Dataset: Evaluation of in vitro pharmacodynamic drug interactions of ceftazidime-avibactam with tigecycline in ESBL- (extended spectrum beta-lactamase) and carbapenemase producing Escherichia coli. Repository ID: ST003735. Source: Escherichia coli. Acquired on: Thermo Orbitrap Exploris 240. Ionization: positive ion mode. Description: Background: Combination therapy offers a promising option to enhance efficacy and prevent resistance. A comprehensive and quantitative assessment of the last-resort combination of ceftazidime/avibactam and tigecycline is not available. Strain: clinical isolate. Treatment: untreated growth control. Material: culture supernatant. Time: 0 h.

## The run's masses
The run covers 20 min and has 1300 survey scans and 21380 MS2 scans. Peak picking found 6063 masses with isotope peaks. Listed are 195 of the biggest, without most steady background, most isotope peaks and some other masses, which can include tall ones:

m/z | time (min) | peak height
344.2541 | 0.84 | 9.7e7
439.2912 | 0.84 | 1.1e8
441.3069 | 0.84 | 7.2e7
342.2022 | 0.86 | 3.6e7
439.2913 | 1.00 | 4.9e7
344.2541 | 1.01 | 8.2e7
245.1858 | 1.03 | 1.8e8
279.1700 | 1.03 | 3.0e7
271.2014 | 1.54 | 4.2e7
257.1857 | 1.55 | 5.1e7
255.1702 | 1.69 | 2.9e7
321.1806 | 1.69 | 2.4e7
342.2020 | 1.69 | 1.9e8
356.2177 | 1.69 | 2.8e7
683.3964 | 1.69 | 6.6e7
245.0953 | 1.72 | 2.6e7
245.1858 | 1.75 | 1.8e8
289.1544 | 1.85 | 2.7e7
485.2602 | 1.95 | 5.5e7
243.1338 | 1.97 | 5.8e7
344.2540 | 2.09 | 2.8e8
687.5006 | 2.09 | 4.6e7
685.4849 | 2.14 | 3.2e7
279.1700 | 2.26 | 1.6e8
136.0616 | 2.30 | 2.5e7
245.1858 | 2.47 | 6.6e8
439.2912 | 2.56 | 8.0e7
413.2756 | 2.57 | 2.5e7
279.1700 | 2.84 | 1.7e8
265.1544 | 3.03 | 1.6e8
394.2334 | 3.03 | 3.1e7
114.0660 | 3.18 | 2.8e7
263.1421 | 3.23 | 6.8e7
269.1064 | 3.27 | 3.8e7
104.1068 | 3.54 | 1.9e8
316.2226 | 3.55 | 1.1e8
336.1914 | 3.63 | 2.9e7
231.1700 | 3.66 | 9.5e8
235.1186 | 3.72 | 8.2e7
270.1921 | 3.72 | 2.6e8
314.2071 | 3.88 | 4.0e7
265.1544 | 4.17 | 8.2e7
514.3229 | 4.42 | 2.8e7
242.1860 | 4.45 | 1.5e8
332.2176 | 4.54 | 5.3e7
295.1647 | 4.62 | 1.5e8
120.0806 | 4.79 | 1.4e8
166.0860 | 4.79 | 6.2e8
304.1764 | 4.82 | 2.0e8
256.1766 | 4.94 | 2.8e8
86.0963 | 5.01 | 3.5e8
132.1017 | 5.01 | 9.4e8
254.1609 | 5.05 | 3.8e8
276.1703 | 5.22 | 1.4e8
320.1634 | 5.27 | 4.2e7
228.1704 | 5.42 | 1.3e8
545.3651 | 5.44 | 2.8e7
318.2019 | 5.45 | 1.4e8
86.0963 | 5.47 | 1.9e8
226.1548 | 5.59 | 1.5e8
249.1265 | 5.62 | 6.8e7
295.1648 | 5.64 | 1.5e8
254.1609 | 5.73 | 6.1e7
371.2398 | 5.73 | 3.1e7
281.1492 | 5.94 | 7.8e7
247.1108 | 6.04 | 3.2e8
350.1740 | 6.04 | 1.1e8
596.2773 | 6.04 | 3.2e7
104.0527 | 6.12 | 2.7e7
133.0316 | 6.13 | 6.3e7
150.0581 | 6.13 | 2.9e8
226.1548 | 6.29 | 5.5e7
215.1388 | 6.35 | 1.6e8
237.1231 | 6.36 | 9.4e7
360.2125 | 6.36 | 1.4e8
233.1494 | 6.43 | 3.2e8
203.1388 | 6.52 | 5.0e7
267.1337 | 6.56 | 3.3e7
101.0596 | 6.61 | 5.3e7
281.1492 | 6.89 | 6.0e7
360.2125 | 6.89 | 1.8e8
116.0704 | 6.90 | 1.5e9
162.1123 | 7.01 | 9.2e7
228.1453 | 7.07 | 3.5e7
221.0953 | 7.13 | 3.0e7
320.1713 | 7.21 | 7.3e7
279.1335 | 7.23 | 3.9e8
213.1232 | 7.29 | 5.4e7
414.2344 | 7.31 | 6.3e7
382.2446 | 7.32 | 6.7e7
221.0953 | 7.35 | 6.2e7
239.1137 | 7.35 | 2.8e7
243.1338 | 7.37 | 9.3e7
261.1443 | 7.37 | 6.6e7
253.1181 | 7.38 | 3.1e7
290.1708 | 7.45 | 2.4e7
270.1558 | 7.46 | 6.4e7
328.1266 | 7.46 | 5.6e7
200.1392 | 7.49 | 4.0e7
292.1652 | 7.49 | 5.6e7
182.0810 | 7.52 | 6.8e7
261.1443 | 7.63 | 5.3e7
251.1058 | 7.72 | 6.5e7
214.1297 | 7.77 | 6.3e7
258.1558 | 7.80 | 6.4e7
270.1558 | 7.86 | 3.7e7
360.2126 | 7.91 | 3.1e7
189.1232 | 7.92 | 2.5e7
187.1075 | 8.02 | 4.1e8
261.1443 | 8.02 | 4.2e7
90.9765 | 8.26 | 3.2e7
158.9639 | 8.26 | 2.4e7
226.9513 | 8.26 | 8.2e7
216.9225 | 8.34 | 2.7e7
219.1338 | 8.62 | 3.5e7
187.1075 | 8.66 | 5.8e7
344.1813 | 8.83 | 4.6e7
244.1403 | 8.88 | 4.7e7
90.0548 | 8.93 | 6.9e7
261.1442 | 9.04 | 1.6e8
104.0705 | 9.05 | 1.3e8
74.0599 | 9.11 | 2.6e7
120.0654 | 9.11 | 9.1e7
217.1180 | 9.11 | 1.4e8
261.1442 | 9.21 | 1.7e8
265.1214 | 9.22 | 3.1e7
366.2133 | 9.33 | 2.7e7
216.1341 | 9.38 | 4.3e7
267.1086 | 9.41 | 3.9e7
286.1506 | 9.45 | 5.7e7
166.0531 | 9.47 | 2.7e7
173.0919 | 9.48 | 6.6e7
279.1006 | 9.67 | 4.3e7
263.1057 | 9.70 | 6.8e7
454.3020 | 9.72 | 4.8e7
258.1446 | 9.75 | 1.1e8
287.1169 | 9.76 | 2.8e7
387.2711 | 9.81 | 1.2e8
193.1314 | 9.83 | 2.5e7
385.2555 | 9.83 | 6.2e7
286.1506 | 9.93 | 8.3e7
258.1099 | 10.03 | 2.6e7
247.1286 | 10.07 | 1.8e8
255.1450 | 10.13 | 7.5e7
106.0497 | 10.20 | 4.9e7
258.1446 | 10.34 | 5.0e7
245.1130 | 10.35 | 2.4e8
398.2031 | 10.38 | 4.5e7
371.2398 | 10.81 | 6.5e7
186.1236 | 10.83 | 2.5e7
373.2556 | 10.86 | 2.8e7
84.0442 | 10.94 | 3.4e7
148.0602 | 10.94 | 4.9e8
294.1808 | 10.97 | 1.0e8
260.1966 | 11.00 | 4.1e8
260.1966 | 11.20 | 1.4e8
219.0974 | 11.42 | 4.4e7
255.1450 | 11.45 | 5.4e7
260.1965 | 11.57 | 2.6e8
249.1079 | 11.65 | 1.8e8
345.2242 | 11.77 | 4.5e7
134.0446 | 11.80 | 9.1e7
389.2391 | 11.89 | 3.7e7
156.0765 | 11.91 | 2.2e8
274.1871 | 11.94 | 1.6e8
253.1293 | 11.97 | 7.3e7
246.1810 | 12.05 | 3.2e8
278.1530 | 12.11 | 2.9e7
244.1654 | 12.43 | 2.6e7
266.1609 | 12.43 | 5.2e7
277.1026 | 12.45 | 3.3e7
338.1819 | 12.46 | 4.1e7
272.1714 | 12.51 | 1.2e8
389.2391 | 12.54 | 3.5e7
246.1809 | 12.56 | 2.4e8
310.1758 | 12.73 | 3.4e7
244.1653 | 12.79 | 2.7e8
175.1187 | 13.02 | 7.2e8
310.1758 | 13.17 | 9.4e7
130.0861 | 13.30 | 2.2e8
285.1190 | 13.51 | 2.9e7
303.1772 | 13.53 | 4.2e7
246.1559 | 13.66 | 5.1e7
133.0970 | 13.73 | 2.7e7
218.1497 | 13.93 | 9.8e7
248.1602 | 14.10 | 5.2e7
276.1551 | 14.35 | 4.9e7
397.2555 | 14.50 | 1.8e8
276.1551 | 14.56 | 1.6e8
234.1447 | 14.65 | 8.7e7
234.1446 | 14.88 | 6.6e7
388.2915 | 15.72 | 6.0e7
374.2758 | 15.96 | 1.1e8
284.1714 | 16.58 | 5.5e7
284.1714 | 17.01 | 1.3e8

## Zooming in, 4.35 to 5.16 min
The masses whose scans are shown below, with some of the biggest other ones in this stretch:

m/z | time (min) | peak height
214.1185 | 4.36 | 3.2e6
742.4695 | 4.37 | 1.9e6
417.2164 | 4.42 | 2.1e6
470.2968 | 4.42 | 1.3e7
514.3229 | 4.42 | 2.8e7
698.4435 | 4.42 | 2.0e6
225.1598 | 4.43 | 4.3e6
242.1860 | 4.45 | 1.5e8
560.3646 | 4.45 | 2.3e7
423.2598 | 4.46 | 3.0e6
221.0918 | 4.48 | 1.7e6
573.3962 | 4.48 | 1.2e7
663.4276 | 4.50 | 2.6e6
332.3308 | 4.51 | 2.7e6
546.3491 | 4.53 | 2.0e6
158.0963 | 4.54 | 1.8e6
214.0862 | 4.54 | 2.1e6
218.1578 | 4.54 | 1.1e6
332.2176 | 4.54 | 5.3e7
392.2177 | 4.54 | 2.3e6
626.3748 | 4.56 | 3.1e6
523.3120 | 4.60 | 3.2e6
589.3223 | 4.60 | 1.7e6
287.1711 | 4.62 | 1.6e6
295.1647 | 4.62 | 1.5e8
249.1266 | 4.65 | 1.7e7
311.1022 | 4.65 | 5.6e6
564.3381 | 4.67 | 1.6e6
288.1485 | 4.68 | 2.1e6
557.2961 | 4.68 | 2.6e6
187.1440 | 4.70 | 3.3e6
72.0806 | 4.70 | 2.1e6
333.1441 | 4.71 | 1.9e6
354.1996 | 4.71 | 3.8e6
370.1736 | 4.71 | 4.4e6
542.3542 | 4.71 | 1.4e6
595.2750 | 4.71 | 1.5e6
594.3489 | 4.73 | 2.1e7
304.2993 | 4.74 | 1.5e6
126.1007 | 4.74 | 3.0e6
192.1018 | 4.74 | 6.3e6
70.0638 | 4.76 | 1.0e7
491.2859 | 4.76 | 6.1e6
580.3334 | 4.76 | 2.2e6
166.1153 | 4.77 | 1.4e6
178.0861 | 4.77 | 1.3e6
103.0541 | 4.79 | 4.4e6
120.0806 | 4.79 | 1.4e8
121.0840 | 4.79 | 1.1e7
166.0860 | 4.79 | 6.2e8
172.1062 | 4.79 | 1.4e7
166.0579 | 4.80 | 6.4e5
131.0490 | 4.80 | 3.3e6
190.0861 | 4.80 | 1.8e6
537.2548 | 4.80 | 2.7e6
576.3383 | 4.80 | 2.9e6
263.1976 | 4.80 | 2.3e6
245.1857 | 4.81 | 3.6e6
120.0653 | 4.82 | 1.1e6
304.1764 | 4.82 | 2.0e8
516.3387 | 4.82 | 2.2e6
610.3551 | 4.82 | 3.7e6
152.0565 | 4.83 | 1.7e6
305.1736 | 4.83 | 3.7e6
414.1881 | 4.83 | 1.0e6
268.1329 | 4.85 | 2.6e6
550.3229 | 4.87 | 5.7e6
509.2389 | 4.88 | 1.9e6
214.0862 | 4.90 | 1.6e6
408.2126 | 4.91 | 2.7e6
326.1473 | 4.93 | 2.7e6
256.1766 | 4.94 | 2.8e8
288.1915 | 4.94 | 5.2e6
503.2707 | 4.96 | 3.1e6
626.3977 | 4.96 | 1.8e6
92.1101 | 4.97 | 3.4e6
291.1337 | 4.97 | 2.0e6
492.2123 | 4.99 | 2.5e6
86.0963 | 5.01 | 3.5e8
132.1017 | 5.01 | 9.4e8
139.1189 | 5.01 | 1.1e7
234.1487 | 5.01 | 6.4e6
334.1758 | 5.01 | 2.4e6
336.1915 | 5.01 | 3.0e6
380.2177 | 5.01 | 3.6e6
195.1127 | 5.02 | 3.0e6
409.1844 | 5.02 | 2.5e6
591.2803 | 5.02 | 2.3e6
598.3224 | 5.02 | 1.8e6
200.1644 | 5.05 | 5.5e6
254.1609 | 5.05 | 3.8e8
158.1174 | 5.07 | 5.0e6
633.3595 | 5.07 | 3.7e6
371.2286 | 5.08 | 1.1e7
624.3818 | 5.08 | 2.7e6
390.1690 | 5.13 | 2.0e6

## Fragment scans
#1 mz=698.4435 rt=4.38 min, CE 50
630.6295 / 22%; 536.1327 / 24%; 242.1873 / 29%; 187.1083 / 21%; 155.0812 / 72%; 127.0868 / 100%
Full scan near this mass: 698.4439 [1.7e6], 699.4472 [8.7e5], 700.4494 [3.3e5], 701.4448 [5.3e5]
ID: Fragments with one fitting formula: 155.0812 C7H11N2O2+, 127.0868 C6H11N2O+. No confident formula. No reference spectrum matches.

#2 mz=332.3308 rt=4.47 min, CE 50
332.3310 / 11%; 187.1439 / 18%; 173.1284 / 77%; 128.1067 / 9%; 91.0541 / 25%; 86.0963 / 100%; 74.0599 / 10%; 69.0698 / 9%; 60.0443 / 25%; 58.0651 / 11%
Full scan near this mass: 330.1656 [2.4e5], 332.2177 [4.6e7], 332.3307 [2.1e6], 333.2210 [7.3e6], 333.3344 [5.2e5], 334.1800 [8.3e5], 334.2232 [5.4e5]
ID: Likely Benzyl-dimethyl-tetradecylammonium, CCCCCCCCCCCCCC[N+](C)(C)Cc1ccccc1 or a close isomer (C23H42N, [M]+). Class: Benzene and substituted derivatives. The spectrum may be mixed.
Assigned peaks: 332.3310: C23H42N+ (precursor) | 91.0541: C7H7+ | 86.0963: C5H12N+ | 69.0698: C5H9+ | 58.0651: C3H8N+

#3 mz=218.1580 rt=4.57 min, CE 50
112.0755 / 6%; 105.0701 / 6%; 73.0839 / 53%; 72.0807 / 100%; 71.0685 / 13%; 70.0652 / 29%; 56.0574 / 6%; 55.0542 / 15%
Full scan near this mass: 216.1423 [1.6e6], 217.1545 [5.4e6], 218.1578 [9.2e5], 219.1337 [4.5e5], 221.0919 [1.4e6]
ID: Fragments with one fitting formula: 72.0807 C4H10N+, 70.0652 C4H8N+, 55.0542 C4H7+. Possible markers: 70.0652 (proline immonium). No confident formula. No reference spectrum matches.

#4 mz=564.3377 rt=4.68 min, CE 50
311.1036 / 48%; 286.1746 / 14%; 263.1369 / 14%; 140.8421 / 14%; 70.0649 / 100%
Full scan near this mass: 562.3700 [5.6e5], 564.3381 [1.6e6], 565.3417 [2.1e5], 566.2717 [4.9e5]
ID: Ion C26H47N5NaO7+, likely [M+Na]+ of C26H47N5O7; structure open. This ion alone may not settle the call.
Assigned peaks: 263.1369: C12H20N2NaO3+ | 70.0649: C4H8N+

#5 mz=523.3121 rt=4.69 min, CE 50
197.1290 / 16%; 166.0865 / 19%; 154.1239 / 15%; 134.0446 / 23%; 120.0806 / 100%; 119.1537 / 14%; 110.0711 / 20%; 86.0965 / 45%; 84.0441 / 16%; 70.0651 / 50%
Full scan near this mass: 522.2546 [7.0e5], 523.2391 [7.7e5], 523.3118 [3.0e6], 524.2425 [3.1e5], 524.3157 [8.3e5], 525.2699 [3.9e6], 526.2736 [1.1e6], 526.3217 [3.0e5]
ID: Fragments with one fitting formula: 166.0865 C9H12NO2+, 120.0806 C8H10N+, 110.0711 C5H8N3+, 86.0965 C5H12N+, 84.0441 C4H6NO+, 70.0651 C4H8N+. Possible markers: 120.0806 (phenylalanine immonium), 110.0711 (histidine immonium), 86.0965 (leucine or isoleucine immonium). Ranked ion formulas (unconfirmed): C26H43N4O7+ 0.18. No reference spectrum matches.

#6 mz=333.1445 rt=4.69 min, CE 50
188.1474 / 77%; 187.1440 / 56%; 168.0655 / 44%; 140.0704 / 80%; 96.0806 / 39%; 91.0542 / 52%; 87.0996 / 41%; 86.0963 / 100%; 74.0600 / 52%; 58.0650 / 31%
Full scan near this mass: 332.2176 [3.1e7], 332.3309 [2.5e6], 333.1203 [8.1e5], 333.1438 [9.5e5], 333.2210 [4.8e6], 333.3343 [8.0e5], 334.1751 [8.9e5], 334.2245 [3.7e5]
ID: Fragments with one fitting formula: 168.0655 C8H10NO3+, 140.0704 C7H10NO2+, 96.0806 C6H10N+, 91.0542 C7H7+, 86.0963 C5H12N+, 74.0600 C3H8NO+, 58.0650 C3H8N+. Possible markers: 91.0542 (benzyl or tropylium), 86.0963 (leucine or isoleucine immonium). No confident formula. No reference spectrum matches. The spectrum may be mixed.

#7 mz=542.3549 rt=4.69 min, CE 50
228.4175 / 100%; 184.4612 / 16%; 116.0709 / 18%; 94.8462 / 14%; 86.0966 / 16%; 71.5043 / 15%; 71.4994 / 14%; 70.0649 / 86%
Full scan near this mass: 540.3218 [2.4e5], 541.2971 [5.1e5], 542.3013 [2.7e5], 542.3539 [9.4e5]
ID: Elutes with scan 4, and together they fit one molecule, C26H47N5O7, as [M+Na]+ there and [M+H]+ here. The ion is then C26H48N5O7+.

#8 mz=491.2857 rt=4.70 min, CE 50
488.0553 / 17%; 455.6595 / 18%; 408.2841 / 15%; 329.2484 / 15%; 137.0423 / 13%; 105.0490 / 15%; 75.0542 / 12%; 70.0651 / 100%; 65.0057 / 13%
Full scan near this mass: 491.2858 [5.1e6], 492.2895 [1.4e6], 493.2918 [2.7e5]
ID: Ion C25H39N4O6+, likely [M+H]+ of C25H38N4O6; structure open. This scan alone may not settle the call.
Assigned peaks: 408.2841: C22H38N3O4+ | 70.0651: C4H8N+
Structure candidates for C25H38N4O6 [M+H]+, most likely first: CC(C)CC(NC(=O)C(N)C(C)C)C(=O)N1CCCC1C(=O)NC(Cc1ccc(O)cc1)C(=O)O (in silico) 7% | CCC(C)C(NC(=O)C(N)C(C)C)C(=O)N1CCCC1C(=O)NC(Cc1ccc(O)cc1)C(=O)O (in silico) 4% | not listed 89%

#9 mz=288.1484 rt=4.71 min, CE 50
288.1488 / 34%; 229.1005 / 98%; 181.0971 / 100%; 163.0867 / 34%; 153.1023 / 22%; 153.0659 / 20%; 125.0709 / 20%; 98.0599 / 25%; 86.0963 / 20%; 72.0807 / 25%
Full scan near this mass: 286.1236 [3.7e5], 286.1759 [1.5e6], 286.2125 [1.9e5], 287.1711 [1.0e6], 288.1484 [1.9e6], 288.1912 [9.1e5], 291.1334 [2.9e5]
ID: Ion C11H22N5O2S+, likely [M+H]+ of C11H21N5O2S; structure open.
Assigned peaks: 288.1488: C11H22N5O2S+ (precursor) | 229.1005: C10H17N2O2S+ | 181.0971: C9H13N2O2+ | 163.0867: C9H11N2O+ | 153.1023: C8H13N2O+ | 153.0659: C7H9N2O2+ | 125.0709: C6H9N2O+ | 98.0599: C5H8NO+ | 86.0963: C5H12N+ | 72.0807: C4H10N+
Structure candidates for C11H21N5O2S [M+H]+, most likely first: CSCCC1NC(=O)C(CCCNC(=N)N)NC1=O (in silico) 18% | not listed 82%

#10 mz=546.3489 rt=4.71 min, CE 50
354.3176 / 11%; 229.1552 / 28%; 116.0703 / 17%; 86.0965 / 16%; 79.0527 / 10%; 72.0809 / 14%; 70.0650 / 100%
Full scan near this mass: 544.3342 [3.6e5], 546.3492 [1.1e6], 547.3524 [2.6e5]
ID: Fragments with one fitting formula: 116.0703 C5H10NO2+, 86.0965 C5H12N+, 72.0809 C4H10N+, 70.0650 C4H8N+. Possible markers: 86.0965 (leucine or isoleucine immonium), 70.0650 (proline immonium). No confident formula. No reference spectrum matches.

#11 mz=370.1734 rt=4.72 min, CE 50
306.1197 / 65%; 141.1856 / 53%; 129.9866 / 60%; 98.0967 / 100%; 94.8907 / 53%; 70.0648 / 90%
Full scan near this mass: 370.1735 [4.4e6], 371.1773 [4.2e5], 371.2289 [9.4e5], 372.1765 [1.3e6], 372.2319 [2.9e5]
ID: Composition C15H29KN3O5+; not identified further. This ion alone may not settle the call.

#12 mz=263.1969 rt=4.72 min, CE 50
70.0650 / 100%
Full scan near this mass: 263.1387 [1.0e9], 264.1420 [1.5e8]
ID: Tentative composition C12H27N2O4+. This ion alone may not settle the call. The spectrum may be mixed.
Assigned peaks: 70.0650: C4H8N+

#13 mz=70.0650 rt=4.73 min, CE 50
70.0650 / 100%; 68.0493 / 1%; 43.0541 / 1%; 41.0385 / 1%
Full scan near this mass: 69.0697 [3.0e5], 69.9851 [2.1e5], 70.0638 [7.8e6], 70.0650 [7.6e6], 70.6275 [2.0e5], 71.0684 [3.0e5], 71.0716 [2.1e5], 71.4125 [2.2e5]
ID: Composition C4H8N+; not identified further. The spectrum may be mixed.
Assigned peaks: 70.0650: C4H8N+ (precursor) | 43.0541: C3H7+ | 41.0385: C3H5+

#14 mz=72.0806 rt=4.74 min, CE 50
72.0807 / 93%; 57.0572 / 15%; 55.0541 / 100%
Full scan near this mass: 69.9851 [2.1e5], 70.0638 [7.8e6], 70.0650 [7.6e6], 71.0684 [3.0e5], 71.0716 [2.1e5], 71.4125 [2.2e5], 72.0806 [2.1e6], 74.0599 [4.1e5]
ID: Composition C4H10N+; not identified further. May be an in-source fragment.
Assigned peaks: 72.0807: C4H10N+ (precursor) | 55.0541: C4H7+

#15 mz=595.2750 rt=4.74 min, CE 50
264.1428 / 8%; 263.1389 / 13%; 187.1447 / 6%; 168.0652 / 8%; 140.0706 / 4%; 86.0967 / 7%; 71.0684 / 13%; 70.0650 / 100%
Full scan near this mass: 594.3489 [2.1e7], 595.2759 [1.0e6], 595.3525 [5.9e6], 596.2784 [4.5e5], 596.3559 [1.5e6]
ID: Fragments with one fitting formula: 168.0652 C8H10NO3+, 86.0967 C5H12N+, 70.0650 C4H8N+. Possible markers: 70.0650 (proline immonium). No confident formula. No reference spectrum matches. The spectrum may be mixed.

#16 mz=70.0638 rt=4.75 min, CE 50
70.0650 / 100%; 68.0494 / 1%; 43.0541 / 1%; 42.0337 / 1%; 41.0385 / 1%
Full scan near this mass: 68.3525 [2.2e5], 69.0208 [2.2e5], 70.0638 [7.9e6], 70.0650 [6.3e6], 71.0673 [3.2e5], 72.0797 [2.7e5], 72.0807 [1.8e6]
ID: Tentative composition C4H8N+.
Assigned peaks: 70.0650: C4H8N+ (precursor) | 43.0541: C3H7+ | 42.0337: C2H4N+ | 41.0385: C3H5+

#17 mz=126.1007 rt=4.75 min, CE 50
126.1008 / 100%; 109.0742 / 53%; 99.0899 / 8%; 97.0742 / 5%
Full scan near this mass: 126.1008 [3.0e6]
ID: Mass differences fit NH3 to 109.0742, HCN to 99.0899. No confident formula. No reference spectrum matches.

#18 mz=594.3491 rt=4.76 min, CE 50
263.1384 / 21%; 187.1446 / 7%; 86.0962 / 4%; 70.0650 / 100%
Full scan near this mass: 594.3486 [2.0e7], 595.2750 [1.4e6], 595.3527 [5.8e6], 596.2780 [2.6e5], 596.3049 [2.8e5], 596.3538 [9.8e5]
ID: Tentative composition C29H48N5O8+.
Assigned peaks: 263.1384: C14H19N2O3+ | 187.1446: C9H19N2O2+ | 86.0962: C5H12N+ | 70.0650: C4H8N+

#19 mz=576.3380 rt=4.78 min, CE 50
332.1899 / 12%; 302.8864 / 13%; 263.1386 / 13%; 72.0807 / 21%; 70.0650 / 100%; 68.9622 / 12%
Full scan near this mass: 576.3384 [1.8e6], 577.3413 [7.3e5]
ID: Ion C29H46N5O7+, likely [M+H]+ of C29H45N5O7; structure open.
Assigned peaks: 263.1386: C14H19N2O3+ | 72.0807: C4H10N+ | 70.0650: C4H8N+

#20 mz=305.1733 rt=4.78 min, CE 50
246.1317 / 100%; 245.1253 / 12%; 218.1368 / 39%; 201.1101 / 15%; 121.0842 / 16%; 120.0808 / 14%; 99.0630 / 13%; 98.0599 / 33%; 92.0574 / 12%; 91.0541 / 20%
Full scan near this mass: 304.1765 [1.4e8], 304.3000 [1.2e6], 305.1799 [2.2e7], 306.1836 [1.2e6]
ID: Fragments with one fitting formula: 120.0808 C8H10N+, 98.0599 C5H8NO+, 91.0541 C7H7+. Possible markers: 91.0541 (benzyl or tropylium). No confident formula. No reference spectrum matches. The spectrum may be mixed.

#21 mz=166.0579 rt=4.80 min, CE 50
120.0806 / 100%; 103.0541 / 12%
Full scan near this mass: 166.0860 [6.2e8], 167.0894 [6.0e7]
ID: No confident formula. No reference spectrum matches. The spectrum may be mixed.

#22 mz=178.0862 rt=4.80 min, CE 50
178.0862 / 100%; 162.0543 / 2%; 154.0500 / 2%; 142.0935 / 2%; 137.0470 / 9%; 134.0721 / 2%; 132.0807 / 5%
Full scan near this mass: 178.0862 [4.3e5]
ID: Ion C10H12NO2+, likely [M+H]+ of C10H11NO2; structure open.
Assigned peaks: 178.0862: C10H12NO2+ (precursor) | 162.0543: C9H8NO2+ | 137.0470: C7H7NO2+• | 134.0721: C9H10O+• | 132.0807: C9H10N+
Structure candidates for C10H11NO2 [M+H]+, most likely first: 6-(cyclopropylmethyl)pyridine-3-carboxylic acid, O=C(O)c1ccc(CC2CC2)nc1 13% | not listed 87%

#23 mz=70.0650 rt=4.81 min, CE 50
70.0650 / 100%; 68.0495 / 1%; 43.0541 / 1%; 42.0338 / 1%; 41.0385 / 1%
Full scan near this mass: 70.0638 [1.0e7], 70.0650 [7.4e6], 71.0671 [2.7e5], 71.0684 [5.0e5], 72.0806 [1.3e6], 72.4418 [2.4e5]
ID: Ion C4H8N+, likely [M+H]+ of C4H7N; structure open.
Assigned peaks: 70.0650: C4H8N+ (precursor) | 43.0541: C3H7+ | 42.0338: C2H4N+ | 41.0385: C3H5+
Structure candidates for C4H7N [M+H]+, most likely first: 1-Pyrroline, C1=NCCC1 20% | not listed 80%

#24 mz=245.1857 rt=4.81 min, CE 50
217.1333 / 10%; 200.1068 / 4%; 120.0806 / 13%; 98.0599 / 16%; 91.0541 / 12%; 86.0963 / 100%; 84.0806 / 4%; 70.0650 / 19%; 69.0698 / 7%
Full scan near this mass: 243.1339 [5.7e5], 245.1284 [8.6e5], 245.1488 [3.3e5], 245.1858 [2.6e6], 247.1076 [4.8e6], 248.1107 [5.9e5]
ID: [M+H]+ of C12H24N2O3; a weak lead is H-Leu-Ile-OH, CCC(C)C(NC(=O)C(N)CC(C)C)C(=O)O or something close to it.
Assigned peaks: 120.0806: C8H10N+ | 98.0599: C5H8NO+ | 91.0541: C7H7+ | 86.0963: C5H12N+ | 84.0806: C5H10N+ | 70.0650: C4H8N+ | 69.0698: C5H9+

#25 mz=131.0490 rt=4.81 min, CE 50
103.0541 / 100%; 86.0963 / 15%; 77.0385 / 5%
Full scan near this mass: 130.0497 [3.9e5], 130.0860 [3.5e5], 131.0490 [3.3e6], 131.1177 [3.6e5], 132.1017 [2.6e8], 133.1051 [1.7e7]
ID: Mass differences fit CO to 103.0541. Fragments with one fitting formula: 103.0541 C8H7+, 77.0385 C6H5+. No confident formula. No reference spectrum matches.

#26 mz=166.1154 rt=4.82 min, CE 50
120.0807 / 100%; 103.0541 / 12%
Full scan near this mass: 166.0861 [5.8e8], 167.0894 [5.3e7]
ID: No confident formula. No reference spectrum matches. The spectrum may be mixed.

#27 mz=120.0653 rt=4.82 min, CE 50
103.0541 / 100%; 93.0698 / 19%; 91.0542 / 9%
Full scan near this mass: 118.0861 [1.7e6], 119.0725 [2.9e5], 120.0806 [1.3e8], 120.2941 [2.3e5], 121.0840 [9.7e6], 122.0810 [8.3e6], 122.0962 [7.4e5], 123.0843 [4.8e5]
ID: Composition C4H10NO3+; not identified further. This scan alone may not settle the call. The spectrum may be mixed.

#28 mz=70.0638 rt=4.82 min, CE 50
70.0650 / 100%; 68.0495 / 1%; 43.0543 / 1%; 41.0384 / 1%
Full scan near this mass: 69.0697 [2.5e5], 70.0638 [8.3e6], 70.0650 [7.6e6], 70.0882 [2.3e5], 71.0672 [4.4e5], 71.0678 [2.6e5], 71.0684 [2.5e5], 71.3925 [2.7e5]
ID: Tentative composition C4H8N+.
Assigned peaks: 70.0650: C4H8N+ (precursor) | 43.0543: C3H7+ | 41.0384: C3H5+

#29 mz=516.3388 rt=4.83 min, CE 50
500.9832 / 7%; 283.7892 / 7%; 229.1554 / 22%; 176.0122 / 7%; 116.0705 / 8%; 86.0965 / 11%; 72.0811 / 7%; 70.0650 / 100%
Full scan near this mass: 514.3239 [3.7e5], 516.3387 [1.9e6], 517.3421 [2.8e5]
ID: Fragments with one fitting formula: 116.0705 C5H10NO2+, 86.0965 C5H12N+, 72.0811 C4H10N+, 70.0650 C4H8N+. Possible markers: 70.0650 (proline immonium). No confident formula. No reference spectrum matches.

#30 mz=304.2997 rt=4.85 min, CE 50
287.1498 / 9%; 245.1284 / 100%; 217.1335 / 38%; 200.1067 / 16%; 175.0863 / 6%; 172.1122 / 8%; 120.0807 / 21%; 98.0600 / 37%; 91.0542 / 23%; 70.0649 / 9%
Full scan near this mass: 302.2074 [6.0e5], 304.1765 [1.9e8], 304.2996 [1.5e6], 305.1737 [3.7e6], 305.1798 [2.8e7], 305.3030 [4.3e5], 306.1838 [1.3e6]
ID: Tentative composition C21H38N+. Much of the strong signal is not assigned to this ion. The spectrum may be mixed.

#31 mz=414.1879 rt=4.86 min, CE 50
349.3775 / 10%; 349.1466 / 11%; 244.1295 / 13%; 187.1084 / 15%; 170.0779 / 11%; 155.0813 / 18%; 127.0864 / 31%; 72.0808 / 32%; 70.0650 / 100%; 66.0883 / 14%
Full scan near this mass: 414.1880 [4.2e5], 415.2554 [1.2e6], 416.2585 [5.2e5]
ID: Fragments with one fitting formula: 155.0813 C7H11N2O2+, 127.0864 C6H11N2O+, 72.0808 C4H10N+, 70.0650 C4H8N+. Possible markers: 70.0650 (proline immonium). Ranked ion formulas (unconfirmed): C19H24N7O4+ 0.09. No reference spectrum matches.

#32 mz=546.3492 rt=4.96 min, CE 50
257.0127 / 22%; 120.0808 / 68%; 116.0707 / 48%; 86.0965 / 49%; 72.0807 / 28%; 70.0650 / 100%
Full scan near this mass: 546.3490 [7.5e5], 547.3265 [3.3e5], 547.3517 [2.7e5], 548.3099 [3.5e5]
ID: Fragments with one fitting formula: 120.0808 C8H10N+, 116.0707 C5H10NO2+, 86.0965 C5H12N+, 72.0807 C4H10N+, 70.0650 C4H8N+. Possible markers: 120.0808 (phenylalanine immonium), 86.0965 (leucine or isoleucine immonium), 70.0650 (proline immonium). No confident formula. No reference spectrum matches.

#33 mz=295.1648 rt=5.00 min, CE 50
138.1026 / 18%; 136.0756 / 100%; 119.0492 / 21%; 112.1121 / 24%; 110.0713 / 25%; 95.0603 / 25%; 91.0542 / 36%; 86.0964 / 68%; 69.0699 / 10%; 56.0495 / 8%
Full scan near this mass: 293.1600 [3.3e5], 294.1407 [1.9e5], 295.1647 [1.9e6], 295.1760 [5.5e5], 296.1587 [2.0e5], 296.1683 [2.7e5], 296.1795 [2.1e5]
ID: [M+H]+ of C15H22N2O4; a weak lead is H-Tyr-Ile-OH, CCC(C)C(NC(=O)C(N)Cc1ccc(O)cc1)C(=O)O or something close to it.
Assigned peaks: 136.0756: C8H10NO+ | 119.0492: C8H7O+ | 112.1121: C7H14N+ | 95.0603: C5H7N2+ | 91.0542: C7H7+ | 86.0964: C5H12N+ | 69.0699: C5H9+ | 56.0495: C3H6N+
Structure candidates for C15H22N2O4 [M+H]+, most likely first: H-Tyr-Ile-OH, CCC(C)C(NC(=O)C(N)Cc1ccc(O)cc1)C(=O)O 25% | H-Tyr-Leu-OH, CC(C)CC(NC(=O)C(N)Cc1ccc(O)cc1)C(=O)O 7% | not listed 68%

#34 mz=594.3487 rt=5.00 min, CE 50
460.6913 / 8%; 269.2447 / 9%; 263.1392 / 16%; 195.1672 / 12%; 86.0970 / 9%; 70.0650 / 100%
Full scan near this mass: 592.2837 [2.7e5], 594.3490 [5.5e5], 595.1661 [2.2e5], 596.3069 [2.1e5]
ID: Tentative composition C29H48N5O8+.
Assigned peaks: 263.1392: C14H19N2O3+ | 86.0970: C5H12N+ | 70.0650: C4H8N+

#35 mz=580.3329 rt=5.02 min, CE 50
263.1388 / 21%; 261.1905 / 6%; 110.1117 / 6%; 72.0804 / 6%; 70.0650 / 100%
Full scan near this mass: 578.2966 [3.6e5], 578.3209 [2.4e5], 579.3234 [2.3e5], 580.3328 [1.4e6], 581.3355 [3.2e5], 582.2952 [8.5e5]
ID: Fragments with one fitting formula: 72.0804 C4H10N+, 70.0650 C4H8N+. Possible markers: 70.0650 (proline immonium). No confident formula. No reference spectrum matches.

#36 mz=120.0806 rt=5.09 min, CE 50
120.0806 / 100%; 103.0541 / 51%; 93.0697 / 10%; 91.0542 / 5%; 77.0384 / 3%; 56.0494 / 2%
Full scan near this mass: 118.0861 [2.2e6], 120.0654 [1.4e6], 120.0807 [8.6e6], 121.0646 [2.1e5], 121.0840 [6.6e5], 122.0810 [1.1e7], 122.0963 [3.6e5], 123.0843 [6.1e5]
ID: Composition C8H10N+; not identified further.
Assigned peaks: 120.0806: C8H10N+ (precursor) | 103.0541: C8H7+ | 93.0697: C7H9+ | 91.0542: C7H7+ | 77.0384: C6H5+ | 56.0494: C3H6N+

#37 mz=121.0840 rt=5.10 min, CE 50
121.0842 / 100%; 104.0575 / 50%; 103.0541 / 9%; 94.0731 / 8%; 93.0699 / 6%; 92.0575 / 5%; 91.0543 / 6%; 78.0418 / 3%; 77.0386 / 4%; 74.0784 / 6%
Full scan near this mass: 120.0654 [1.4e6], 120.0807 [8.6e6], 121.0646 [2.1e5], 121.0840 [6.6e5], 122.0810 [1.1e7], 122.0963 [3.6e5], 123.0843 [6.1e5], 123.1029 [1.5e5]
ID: Composition C8H10N+; not identified further. The selected precursor is its M+1 isotope peak.

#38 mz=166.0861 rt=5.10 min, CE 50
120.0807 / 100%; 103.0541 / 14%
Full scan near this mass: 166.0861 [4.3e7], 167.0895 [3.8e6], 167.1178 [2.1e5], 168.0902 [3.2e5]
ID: Phenylalanine, C9H11NO2, [M+H]+, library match (level 2). SMILES NC(Cc1ccccc1)C(=O)O.
Assigned peaks: 120.0807: C8H10N+ | 103.0541: C8H7+

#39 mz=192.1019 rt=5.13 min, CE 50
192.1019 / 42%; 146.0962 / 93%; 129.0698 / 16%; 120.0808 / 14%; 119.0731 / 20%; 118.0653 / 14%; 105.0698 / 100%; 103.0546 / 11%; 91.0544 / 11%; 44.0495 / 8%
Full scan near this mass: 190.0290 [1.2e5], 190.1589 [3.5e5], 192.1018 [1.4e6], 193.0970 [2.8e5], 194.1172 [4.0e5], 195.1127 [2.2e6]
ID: Composition C11H14NO2+; not identified further.
Assigned peaks: 192.1019: C11H14NO2+ (precursor) | 146.0962: C10H12N+ | 129.0698: C10H9+ | 120.0808: C8H10N+ | 119.0731: C8H9N+• | 118.0653: C8H8N+ | 105.0698: C8H9+ | 103.0546: C8H7+ | 91.0544: C7H7+ | 44.0495: C2H6N+

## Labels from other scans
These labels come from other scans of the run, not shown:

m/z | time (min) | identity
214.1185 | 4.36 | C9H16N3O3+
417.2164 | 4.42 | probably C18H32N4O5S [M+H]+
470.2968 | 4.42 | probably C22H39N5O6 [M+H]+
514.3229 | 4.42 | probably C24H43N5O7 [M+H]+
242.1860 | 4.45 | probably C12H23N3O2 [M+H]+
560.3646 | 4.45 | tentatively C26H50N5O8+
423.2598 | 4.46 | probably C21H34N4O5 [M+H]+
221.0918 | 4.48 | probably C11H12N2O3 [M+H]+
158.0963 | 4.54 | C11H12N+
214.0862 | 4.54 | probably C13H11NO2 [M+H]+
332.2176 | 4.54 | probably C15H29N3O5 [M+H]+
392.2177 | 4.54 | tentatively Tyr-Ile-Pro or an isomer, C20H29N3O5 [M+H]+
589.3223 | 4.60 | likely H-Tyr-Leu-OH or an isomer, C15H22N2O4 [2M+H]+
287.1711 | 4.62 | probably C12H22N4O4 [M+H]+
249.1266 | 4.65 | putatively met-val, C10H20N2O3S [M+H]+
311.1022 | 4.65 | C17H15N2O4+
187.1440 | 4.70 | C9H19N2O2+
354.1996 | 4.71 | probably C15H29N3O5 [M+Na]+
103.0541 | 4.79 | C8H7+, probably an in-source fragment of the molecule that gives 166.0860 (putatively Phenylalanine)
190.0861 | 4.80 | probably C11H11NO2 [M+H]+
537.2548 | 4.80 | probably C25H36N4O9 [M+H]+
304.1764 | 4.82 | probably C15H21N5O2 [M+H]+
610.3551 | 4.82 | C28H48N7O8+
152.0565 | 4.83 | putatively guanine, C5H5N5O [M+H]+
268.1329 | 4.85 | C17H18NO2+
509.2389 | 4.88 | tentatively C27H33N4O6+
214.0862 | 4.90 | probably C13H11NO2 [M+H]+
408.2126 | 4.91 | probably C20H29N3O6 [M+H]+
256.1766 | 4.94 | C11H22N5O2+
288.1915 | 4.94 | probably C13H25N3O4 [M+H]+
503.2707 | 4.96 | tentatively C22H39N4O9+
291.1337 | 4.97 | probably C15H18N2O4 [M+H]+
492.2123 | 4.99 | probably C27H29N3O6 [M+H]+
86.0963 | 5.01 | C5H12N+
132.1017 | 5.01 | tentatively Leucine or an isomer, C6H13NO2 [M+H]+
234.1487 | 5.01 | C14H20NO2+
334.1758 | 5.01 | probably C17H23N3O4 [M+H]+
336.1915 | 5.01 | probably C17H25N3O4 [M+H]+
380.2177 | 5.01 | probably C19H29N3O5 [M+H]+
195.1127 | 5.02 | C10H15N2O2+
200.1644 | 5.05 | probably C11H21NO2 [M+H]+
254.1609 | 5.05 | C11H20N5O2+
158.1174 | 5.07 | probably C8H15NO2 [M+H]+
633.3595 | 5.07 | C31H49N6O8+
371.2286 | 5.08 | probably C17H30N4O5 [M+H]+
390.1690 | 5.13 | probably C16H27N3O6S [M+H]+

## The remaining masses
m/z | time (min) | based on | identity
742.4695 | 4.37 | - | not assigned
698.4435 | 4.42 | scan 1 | not assigned
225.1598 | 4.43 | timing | probably [M+H-NH3]+ of the molecule that gives 242.1860 (C12H23N3O2)
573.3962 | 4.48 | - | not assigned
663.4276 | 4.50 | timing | probably [2M+H]+ of the molecule that gives 332.2176 (C15H29N3O5)
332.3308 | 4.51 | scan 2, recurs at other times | likely Benzyl-dimethyl-tetradecylammonium or an isomer, C23H42N [M]+ (the spectrum may be mixed), usually a lab contaminant (perhaps background, or a peak's tail)
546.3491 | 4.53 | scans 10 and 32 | not assigned
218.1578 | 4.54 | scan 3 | not assigned
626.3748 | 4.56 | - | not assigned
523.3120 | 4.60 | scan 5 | not assigned
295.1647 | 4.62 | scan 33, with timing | tentatively H-Tyr-Ile-OH or an isomer, C15H22N2O4 [M+H]+, though it may just be [M+H]+ of the molecule that gives 589.3223 (likely H-Tyr-Leu-OH or an isomer)
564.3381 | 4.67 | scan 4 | probably C26H47N5O7 [M+Na]+
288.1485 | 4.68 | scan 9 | probably C11H21N5O2S [M+H]+
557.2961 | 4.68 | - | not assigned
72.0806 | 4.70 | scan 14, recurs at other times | C4H10N+ (perhaps background, or a peak's tail)
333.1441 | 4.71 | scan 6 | not assigned
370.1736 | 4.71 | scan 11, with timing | probably [M+K]+ of the molecule that gives 354.1996 (C15H29N3O5)
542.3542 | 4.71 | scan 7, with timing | probably [M+H]+ of the molecule that gives 564.3381 (C26H47N5O7)
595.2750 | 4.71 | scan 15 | not assigned
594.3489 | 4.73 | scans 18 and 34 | tentatively C29H48N5O8+
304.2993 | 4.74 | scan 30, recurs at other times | tentatively C21H38N+ (the spectrum may be mixed) (perhaps background, or a peak's tail)
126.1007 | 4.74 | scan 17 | not assigned
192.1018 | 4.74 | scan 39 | C11H14NO2+
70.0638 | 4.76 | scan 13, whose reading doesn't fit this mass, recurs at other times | not assigned (perhaps background, or a peak's tail)
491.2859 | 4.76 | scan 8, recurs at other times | probably C25H38N4O6 [M+H]+ (perhaps background, or a peak's tail)
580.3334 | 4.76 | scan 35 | not assigned
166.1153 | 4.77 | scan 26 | not assigned
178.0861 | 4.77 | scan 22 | probably C10H11NO2 [M+H]+
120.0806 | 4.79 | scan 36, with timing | C8H10N+, probably an in-source fragment of the molecule that gives 166.0860 (putatively Phenylalanine)
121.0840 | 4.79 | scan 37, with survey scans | probably an isotope peak of 120.0806
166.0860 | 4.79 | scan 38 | putatively Phenylalanine, C9H11NO2 [M+H]+
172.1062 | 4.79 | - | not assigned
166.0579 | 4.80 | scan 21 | not assigned
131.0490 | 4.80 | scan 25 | not assigned
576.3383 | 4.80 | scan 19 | probably C29H45N5O7 [M+H]+
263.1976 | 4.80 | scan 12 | tentatively C12H27N2O4+ (the spectrum may be mixed)
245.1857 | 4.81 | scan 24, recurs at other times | tentatively H-Leu-Ile-OH or an isomer, C12H24N2O3 [M+H]+ (perhaps background, or a peak's tail)
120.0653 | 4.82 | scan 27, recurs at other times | probably C4H10NO3+ (the spectrum may be mixed) (perhaps background, or a peak's tail)
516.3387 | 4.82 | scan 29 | not assigned
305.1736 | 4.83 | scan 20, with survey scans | probably an isotope peak of 304.1764
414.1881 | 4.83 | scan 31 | not assigned
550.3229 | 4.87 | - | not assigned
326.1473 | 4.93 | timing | probably [M+K]+ of the molecule that gives 288.1915 (C13H25N3O4)
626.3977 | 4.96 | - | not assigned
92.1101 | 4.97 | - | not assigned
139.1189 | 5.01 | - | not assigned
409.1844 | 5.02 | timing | probably [M+K]+ of the molecule that gives 371.2286 (C17H30N4O5)
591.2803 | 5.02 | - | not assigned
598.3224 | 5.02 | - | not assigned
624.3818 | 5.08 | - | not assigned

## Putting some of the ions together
- At 4.45 min, 2 masses probably come from one molecule, C12H23N3O2: 242.1860 [M+H]+ and 225.1598 [M+H-NH3]+.
- At 4.54 min, 2 masses probably come from one molecule, C15H29N3O5: 332.2176 [M+H]+ and 663.4276 [2M+H]+.
- At 4.67 min, 2 masses probably come from one molecule, C26H47N5O7: 564.3381 [M+Na]+ and 542.3542 [M+H]+.
- At 4.71 min, 2 masses probably come from one molecule, C15H29N3O5: 354.1996 [M+Na]+ and 370.1736 [M+K]+.
- At 4.79 min, 3 masses probably come from one molecule, putatively Phenylalanine (C9H11NO2): 166.0860 [M+H]+, 103.0541 fragment and 120.0806 fragment.
- At 4.94 min, 2 masses probably come from one molecule, C13H25N3O4: 288.1915 [M+H]+ and 326.1473 [M+K]+.
- At 5.08 min, 2 masses probably come from one molecule, C17H30N4O5: 371.2286 [M+H]+ and 409.1844 [M+K]+.